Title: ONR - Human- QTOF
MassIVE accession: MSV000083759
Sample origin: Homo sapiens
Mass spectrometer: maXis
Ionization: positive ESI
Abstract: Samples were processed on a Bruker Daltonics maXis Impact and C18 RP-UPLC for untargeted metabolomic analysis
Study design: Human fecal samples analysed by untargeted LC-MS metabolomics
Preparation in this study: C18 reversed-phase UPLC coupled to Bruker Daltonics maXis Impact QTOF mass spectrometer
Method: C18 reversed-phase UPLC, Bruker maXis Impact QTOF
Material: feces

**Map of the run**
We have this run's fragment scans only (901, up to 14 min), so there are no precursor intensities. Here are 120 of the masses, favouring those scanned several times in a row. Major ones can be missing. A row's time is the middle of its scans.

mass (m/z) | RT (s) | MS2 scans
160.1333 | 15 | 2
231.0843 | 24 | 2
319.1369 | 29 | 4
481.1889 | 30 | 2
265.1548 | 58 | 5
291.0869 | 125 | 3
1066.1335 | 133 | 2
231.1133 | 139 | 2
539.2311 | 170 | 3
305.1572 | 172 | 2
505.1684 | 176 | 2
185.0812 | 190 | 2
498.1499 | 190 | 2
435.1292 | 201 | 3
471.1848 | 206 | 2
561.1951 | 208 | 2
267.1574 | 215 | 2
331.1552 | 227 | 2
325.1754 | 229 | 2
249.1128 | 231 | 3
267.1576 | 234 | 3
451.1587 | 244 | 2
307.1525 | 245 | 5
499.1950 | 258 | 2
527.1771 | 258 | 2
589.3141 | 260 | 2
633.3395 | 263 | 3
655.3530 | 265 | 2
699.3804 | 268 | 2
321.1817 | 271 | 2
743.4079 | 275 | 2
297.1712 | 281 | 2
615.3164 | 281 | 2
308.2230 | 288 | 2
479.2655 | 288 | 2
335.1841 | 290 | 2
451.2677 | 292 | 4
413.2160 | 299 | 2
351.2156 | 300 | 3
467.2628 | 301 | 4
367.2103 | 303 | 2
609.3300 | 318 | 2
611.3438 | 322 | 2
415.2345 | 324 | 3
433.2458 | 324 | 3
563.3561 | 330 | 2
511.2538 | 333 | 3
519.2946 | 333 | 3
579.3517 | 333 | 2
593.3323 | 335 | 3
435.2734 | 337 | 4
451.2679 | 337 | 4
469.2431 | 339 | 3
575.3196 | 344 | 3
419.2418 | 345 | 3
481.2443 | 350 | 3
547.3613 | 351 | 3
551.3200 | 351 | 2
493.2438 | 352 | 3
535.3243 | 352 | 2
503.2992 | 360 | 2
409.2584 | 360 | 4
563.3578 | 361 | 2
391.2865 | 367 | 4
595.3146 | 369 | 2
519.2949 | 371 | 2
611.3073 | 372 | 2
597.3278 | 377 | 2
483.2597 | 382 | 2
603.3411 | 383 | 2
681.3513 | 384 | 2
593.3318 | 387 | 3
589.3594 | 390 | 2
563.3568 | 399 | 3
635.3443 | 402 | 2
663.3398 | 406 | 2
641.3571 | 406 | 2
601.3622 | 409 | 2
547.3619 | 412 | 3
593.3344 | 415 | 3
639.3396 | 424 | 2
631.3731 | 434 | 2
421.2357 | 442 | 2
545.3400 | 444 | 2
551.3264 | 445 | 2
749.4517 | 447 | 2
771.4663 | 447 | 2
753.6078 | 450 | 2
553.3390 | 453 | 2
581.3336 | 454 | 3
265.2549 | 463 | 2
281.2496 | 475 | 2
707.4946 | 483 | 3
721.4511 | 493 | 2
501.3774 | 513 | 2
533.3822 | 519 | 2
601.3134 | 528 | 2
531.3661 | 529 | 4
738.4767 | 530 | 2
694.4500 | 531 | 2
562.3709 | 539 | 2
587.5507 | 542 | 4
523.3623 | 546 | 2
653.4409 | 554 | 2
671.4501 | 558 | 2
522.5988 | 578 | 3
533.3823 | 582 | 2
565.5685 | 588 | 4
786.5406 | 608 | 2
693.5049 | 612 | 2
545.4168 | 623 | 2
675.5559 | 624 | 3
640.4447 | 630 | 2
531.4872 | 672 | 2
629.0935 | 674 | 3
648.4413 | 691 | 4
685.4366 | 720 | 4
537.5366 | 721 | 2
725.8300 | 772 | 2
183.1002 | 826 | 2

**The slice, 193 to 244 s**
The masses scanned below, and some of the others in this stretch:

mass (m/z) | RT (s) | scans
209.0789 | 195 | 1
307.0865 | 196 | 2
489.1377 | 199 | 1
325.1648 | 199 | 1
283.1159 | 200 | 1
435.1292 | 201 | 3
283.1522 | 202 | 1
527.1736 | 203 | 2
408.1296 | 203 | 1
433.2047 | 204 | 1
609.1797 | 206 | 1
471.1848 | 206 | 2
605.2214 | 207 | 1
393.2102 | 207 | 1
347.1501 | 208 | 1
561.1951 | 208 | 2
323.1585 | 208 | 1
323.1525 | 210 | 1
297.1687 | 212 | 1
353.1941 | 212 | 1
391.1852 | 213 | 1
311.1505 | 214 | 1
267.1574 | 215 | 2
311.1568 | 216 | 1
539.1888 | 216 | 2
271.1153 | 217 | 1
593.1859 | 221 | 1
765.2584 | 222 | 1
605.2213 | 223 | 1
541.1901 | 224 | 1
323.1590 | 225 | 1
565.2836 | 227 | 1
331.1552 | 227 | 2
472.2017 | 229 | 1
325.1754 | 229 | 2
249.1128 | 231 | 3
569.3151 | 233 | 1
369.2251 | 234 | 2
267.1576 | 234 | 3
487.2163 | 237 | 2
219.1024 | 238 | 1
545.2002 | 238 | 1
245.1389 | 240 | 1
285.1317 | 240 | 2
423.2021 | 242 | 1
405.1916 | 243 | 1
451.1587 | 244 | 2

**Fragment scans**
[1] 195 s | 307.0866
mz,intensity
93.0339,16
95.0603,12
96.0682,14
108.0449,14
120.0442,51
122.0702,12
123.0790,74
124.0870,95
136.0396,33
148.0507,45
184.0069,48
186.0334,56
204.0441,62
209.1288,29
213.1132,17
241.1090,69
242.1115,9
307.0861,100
[M+H]+ of C13H14N4O3S, probably Cc1cc(C)nc(NS(=O)(=O)c2ccc(NC=O)cc2)n1. Likely class: Benzene and substituted derivatives.
Ranked candidates for C13H14N4O3S [M+H]+: Cc1cc(C)nc(NS(=O)(=O)c2ccc(NC=O)cc2)n1 0.71; something else 0.29
Peak formulas, by exact mass: 93.0339 C6H5O+; 95.0603 C5H7N2+; 108.0449 C6H6NO+; 120.0442 C7H6NO+ (piece *c1ccc(NC=O)cc1); 122.0702 C6H8N3+ (piece *Nc1nc(C)cc(C)n1); 124.0870 C6H10N3+ (piece *Nc1nc(C)cc(C)n1); 136.0396 C7H6NO2+; 148.0507 C7H6N3O+; 184.0069 C7H6NO3S+ (piece *S(=O)(=O)c1ccc(NC=O)cc1); 186.0334 C6H8N3O2S+ (piece *S(=O)(=O)Nc1nc(C)cc(C)n1); 204.0441 C6H10N3O3S+; 213.1132 C12H13N4+ (CH2O3S lost); 241.1090 C13H13N4O+ (H2O2S lost); 307.0861 C13H15N4O3S+ precursor

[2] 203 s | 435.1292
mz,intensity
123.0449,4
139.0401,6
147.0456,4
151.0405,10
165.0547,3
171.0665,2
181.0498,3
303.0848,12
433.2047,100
Composition C21H23O10+; not identified further. This scan alone may not settle the call. Much of the strong signal is not assigned to this ion.

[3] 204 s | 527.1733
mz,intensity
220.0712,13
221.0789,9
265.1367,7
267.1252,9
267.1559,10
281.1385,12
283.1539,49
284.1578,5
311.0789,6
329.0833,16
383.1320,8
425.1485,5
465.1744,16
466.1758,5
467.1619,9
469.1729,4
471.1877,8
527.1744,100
Ion C22H32NaO13+, likely [M+Na]+ of C22H32O13; structure open. Likely class: Saccharolipids. This scan alone may not settle the call.
Ranked candidates for C22H32O13 [M+Na]+: COc1cc(CCO)cc(OC)c1OC1OC(COC(=O)CC(C)(O)CC(=O)O)C(O)C(O)C1O (in silico) 0.09; COc1cc(CC(O)CO)ccc1OC1OC(COC(=O)CC(C)(O)CC(=O)O)C(O)C(O)C1O (in silico) 0.03; something else 0.88
Peak formulas, by exact mass: 221.0789 C10H14NaO4+; 267.1252 C14H19O5+; 267.1559 C13H24NaO4+; 329.0833 C12H18NaO9+; 465.1744 C21H30NaO10+ (CH2O3 lost); 467.1619 C22H27O11+; 527.1744 C22H32NaO13+ precursor

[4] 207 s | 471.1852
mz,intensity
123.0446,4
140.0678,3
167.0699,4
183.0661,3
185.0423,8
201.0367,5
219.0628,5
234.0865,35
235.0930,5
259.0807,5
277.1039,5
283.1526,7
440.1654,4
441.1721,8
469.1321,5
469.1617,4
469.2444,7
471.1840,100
Ion C20H32NaO11+, likely [M+Na]+ of C20H32O11; structure open. This scan alone may not settle the call.
Ranked candidates for C20H32O11 [M+Na]+: COc1cc(OC(CO)COC2OC(CO)C(O)C(O)C2O)c(OC)cc1CCCO 0.25; COc1cc(CCCO)cc(OC)c1OC(CO)COC1OC(CO)C(O)C(O)C1O (in silico) 0.11; something else 0.64
Peak formulas, by exact mass: 123.0446 C7H7O2+; 183.0661 C9H11O4+; 185.0423 C6H10NaO5+; 219.0628 C10H12NaO4+; 235.0930 C11H16NaO4+; 277.1039 C13H18NaO5+; 441.1721 C19H30NaO10+ (CH2O lost); 471.1840 C20H32NaO11+ precursor

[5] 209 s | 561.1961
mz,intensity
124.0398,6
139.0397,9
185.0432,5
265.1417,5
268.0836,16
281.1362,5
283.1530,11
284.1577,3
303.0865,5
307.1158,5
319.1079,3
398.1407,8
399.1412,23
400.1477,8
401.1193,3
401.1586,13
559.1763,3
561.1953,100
Best ion formula, uncertain: C26H34NaO12+.
Peak formulas, by exact mass: 139.0397 C7H7O3+; 185.0432 C6H10NaO5+; 265.1417 C13H22NaO4+; 319.1079 C13H19O9+; 399.1412 C20H24NaO7+; 401.1193 C19H22NaO8+; 561.1953 C26H34NaO12+ precursor

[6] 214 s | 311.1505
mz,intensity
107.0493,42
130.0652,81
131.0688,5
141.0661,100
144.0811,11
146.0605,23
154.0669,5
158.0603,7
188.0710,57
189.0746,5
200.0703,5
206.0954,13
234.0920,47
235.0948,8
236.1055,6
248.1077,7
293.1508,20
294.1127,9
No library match. Formula candidates: C17H19N4O2+, score 0.09.

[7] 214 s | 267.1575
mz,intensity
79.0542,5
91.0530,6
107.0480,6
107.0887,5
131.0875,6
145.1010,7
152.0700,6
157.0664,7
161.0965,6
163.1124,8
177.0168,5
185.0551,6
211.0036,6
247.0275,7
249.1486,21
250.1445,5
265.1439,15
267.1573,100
Best ion formula, uncertain: C13H24NaO4+. This scan alone may not settle the call.

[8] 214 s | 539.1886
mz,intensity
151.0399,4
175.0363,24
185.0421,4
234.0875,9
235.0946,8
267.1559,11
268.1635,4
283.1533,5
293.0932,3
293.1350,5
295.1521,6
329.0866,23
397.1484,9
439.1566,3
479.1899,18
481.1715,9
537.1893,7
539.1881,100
Best ion formula, uncertain: C27H32NaO10+. This scan alone may not settle the call.
Peak formulas, by exact mass: 151.0399 C8H7O3+; 175.0363 C8H8NaO3+; 185.0421 C6H10NaO5+; 235.0946 C11H16NaO4+; 267.1559 C13H24NaO4+; 539.1881 C27H32NaO10+ precursor

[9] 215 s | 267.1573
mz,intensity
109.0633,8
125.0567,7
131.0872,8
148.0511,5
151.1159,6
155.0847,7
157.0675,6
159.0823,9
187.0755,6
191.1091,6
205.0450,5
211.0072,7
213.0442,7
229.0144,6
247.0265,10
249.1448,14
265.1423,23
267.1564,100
Best ion formula, uncertain: C13H24NaO4+. This scan alone may not settle the call.

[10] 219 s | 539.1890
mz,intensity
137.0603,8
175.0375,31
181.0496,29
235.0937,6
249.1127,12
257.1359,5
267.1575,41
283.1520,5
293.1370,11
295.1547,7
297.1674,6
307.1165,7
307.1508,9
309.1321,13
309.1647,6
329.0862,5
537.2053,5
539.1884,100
Best ion formula, uncertain: C27H32NaO10+. This scan alone may not settle the call.
Peak formulas, by exact mass: 137.0603 C8H9O2+; 175.0375 C8H8NaO3+; 235.0937 C11H16NaO4+; 539.1884 C27H32NaO10+ precursor

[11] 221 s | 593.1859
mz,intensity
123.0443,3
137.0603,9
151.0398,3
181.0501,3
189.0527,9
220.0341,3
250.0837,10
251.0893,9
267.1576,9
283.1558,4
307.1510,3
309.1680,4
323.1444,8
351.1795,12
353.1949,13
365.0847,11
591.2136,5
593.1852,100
Ion C26H34NaO14+, likely [M+Na]+ of C26H34O14; structure open. This scan alone may not settle the call.
Ranked candidates for C26H34O14 [M+Na]+: COc1cc(C(=O)OCC2OC(Oc3c(OC)cc(CC(O)CO)cc3OC)C(O)C(O)C2O)cc(OC)c1O (in silico) 0.16; something else 0.84
Peak formulas, by exact mass: 123.0443 C7H7O2+; 137.0603 C8H9O2+; 151.0398 C8H7O3+; 189.0527 C9H10NaO3+; 593.1852 C26H34NaO14+ precursor

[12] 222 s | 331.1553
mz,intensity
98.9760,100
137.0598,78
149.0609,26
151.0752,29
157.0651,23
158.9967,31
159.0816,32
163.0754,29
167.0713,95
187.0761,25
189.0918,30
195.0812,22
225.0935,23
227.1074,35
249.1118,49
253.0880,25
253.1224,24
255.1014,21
Ion C19H23O5+, likely [M+H]+ of C19H22O5; structure open.
Peak formulas, by exact mass: 137.0598 C8H9O2+; 149.0609 C9H9O2+; 151.0752 C9H11O2+; 157.0651 C11H9O+; 159.0816 C11H11O+; 163.0754 C10H11O2+; 167.0713 C9H11O3+; 187.0761 C12H11O2+; 189.0918 C12H13O2+; 195.0812 C14H11O+; 225.0935 C15H13O2+; 227.1074 C15H15O2+; 249.1118 C14H17O4+ (C5H6O lost); 253.0880 C16H13O3+; 253.1224 C17H17O2+ (C2H6O3 lost); 255.1014 C16H15O3+ (C3H8O2 lost)

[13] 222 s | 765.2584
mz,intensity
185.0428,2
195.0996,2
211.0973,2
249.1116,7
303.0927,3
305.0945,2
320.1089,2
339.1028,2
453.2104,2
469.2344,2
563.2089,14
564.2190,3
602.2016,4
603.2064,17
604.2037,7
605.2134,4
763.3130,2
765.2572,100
[M+Na]+ of C34H46O18; probably Eleutheroside E, COc1cc(C2OCC3C(c4cc(OC)c(OC5OC(CO)C(O)C(O)C5O)c(OC)c4)OCC23)cc(OC)c1OC1OC(CO)C(O)C(O)C1O or a near isomer. Likely class: Lignan glycosides.
Peak formulas, by exact mass: 185.0428 C6H10NaO5+; 195.0996 C9H16NaO3+; 303.0927 C9H19O11+; 603.2064 C28H36NaO13+; 765.2572 C34H46NaO18+ precursor

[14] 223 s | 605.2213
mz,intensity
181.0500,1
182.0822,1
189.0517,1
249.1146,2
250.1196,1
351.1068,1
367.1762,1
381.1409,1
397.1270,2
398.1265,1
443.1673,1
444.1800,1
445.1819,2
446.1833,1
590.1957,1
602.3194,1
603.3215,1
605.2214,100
Tentatively Lyoniresinol 9'-glucoside, COc1cc(C2c3c(cc(OC)c(O)c3OC)CC(CO)C2COC2OC(CO)C(O)C(O)C2O)cc(OC)c1O or a related isomer (C28H38O13, [M+Na]+). Likely class: Lignan glycosides.
Peak formulas, by exact mass: 189.0517 C9H10NaO3+; 249.1146 C14H17O4+; 397.1270 C20H22NaO7+; 443.1673 C22H28NaO8+; 445.1819 C22H30NaO8+; 605.2214 C28H38NaO13+ precursor

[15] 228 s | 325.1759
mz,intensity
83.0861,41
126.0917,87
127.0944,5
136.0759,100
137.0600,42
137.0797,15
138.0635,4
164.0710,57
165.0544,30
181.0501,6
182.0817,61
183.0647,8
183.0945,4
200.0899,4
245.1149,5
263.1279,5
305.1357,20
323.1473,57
Best ion formula, uncertain: C16H25N2O5+. This spectrum alone may not be enough to confirm it.
Peak formulas, by exact mass: 83.0861 C6H11+; 126.0917 C7H12NO+; 136.0759 C8H10NO+; 137.0600 C8H9O2+; 164.0710 C9H10NO2+; 165.0544 C9H9O3+; 181.0501 C9H9O4+; 182.0817 C9H12NO3+; 183.0647 C9H11O4+; 245.1149 C10H17N2O5+ (C6H8 lost); 263.1279 C15H19O4+ (CH6N2O lost)

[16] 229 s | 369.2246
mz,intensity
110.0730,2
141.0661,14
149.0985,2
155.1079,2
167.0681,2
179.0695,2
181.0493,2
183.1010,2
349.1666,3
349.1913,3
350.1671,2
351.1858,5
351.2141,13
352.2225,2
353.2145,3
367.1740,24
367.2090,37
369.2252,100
Ion C18H34NaO6+, likely [M+Na]+ of C18H34O6; structure open.

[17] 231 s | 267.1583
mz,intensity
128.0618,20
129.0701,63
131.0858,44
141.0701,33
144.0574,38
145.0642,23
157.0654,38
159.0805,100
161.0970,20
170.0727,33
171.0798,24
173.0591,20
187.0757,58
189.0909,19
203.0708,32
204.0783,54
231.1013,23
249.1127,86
Best ion formula, uncertain: C13H24NaO4+. This scan alone may not settle the call.

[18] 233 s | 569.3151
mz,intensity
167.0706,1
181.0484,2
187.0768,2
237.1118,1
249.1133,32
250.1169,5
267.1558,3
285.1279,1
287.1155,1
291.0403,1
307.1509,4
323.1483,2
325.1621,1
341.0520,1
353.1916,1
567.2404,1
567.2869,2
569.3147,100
[M+Na]+ of C24H50O13, probably dodecaethylene glycol, OCCOCCOCCOCCOCCOCCOCCOCCOCCOCCOCCOCCO. Another ion of the same compound would help confirm this.
Peak formulas, by exact mass: 187.0768 C12H11O2+; 287.1155 C13H19O7+; 569.3147 C24H50NaO13+ precursor

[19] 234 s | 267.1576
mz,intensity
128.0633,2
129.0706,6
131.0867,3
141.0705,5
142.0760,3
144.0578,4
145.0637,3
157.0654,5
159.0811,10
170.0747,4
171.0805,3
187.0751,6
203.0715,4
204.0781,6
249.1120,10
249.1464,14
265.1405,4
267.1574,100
Ion C13H24NaO4+, likely [M+Na]+ of C13H24O4; structure open.

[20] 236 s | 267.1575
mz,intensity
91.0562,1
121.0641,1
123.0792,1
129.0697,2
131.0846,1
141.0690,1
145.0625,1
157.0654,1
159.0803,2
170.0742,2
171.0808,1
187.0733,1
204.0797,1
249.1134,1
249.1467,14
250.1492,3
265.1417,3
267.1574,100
Ion C13H24NaO4+, likely [M+Na]+ of C13H24O4; structure open.
Ranked candidates for C13H24O4 [M+Na]+: Brassylic acid, O=C(O)CCCCCCCCCCCC(=O)O 0.27; something else 0.73
Peak formulas, by exact mass: 91.0562 C7H7+; 249.1467 C13H22NaO3+ (H2O lost); 267.1574 C13H24NaO4+ precursor

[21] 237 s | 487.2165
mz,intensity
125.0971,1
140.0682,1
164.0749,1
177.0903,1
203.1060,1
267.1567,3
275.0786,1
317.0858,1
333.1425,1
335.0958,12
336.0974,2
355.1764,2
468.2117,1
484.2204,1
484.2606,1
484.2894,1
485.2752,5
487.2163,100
Best ion formula, uncertain: C21H36NaO11+.
Peak formulas, by exact mass: 125.0971 C8H13O+; 267.1567 C13H24NaO4+; 275.0786 C11H15O8+; 333.1425 C11H25O11+; 487.2163 C21H36NaO11+ precursor

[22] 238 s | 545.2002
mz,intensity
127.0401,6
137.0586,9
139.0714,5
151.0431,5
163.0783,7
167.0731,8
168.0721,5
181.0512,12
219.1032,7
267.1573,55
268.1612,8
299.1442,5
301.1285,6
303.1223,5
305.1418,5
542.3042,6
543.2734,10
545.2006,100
Best ion formula, uncertain: C26H34NaO11+. This scan alone may not settle the call.
Peak formulas, by exact mass: 127.0401 C6H7O3+; 167.0731 C9H11O3+; 181.0512 C9H9O4+; 219.1032 C13H15O3+; 267.1573 C13H24NaO4+; 305.1418 C17H21O5+; 545.2006 C26H34NaO11+ precursor

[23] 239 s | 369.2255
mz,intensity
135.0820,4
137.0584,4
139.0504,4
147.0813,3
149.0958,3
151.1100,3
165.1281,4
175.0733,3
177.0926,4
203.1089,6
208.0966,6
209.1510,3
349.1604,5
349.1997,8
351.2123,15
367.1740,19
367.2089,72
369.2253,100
Best ion formula, uncertain: C18H34NaO6+. This scan alone may not settle the call.

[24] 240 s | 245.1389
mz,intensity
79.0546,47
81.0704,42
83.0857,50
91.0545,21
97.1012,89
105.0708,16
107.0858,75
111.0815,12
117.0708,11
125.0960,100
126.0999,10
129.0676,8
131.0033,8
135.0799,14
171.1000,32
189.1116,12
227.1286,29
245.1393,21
Best ion formula, uncertain: C12H21O5+. Possibly formed in the source.
Peak formulas, by exact mass: 79.0546 C6H7+; 81.0704 C6H9+; 83.0857 C6H11+; 91.0545 C7H7+; 97.1012 C7H13+; 105.0708 C8H9+; 107.0858 C8H11+; 111.0815 C7H11O+; 117.0708 C9H9+; 125.0960 C8H13O+; 135.0799 C9H11O+; 189.1116 C9H17O4+ (C3H4O lost); 227.1286 C12H19O4+ (H2O lost); 245.1393 C12H21O5+ precursor

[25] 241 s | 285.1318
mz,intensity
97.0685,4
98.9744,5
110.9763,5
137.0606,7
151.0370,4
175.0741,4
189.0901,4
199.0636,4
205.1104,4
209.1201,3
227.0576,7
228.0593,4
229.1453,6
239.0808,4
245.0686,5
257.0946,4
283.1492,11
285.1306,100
Composition C12H22NaO6+; not identified further. Another ion of the same compound would help confirm this.

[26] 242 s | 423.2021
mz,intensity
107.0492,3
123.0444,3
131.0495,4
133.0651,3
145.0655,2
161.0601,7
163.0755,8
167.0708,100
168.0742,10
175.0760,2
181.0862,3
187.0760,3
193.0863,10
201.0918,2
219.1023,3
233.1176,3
Tentatively 5,5'-Dimethoxysecoisolariciresinol, COc1cc(CC(CO)C(CO)Cc2cc(OC)c(O)c(OC)c2)cc(OC)c1O (C22H30O8, [M+H]+). Likely class: Dibenzylbutane lignans.
Ranked candidates for C22H30O8 [M+H]+: 5,5'-Dimethoxysecoisolariciresinol, COc1cc(CC(CO)C(CO)Cc2cc(OC)c(O)c(OC)c2)cc(OC)c1O 0.55; COc1cc(CC(O)C(O)CC(O)CCc2cc(OC)c(O)c(OC)c2)ccc1O 0.04; something else 0.41
Peak formulas, by exact mass: 161.0601 C10H9O2+; 163.0755 C10H11O2+; 167.0708 C9H11O3+; 193.0863 C11H13O3+

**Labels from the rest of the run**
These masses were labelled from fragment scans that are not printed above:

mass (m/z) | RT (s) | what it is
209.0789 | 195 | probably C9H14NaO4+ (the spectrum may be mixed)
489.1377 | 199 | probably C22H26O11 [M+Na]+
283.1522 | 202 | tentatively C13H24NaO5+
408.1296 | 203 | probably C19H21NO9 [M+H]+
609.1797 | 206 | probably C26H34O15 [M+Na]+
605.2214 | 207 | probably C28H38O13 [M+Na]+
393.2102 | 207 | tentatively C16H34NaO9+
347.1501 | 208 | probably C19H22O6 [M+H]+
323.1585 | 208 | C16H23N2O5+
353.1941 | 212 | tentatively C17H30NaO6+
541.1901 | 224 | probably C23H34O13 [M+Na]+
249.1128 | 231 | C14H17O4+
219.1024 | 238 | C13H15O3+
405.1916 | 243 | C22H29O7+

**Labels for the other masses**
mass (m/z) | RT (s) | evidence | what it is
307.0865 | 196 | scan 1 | likely Cc1cc(C)nc(NS(=O)(=O)c2ccc(NC=O)cc2)n1, C13H14N4O3S [M+H]+
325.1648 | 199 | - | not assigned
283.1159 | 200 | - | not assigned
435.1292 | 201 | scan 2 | probably C21H23O10+ (the spectrum may be mixed)
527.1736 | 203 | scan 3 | probably C22H32O13 [M+Na]+
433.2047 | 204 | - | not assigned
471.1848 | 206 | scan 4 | probably C20H32O11 [M+Na]+
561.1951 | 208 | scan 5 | tentatively C26H34NaO12+
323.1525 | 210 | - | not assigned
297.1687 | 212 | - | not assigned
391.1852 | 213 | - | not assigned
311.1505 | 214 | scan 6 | not assigned
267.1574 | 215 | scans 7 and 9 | tentatively C13H24NaO4+
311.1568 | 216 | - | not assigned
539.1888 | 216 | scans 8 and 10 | tentatively C27H32NaO10+
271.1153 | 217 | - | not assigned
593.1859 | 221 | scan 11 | probably C26H34O14 [M+Na]+
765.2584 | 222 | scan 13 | likely Eleutheroside E or an isomer, C34H46O18 [M+Na]+
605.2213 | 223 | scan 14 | tentatively Lyoniresinol 9'-glucoside or an isomer, C28H38O13 [M+Na]+
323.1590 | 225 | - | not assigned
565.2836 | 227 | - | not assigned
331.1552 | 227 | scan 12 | probably C19H22O5 [M+H]+
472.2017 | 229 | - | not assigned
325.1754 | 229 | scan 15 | tentatively C16H25N2O5+
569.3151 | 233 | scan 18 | likely dodecaethylene glycol, C24H50O13 [M+Na]+, usually a lab contaminant
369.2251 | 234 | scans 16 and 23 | probably C18H34O6 [M+Na]+
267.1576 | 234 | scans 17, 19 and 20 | probably C13H24O4 [M+Na]+
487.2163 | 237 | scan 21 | tentatively C21H36NaO11+
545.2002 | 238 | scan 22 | tentatively C26H34NaO11+
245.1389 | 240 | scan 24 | tentatively C12H21O5+
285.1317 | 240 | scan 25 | probably C12H22NaO6+
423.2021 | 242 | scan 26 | tentatively 5,5'-Dimethoxysecoisolariciresinol, C22H30O8 [M+H]+
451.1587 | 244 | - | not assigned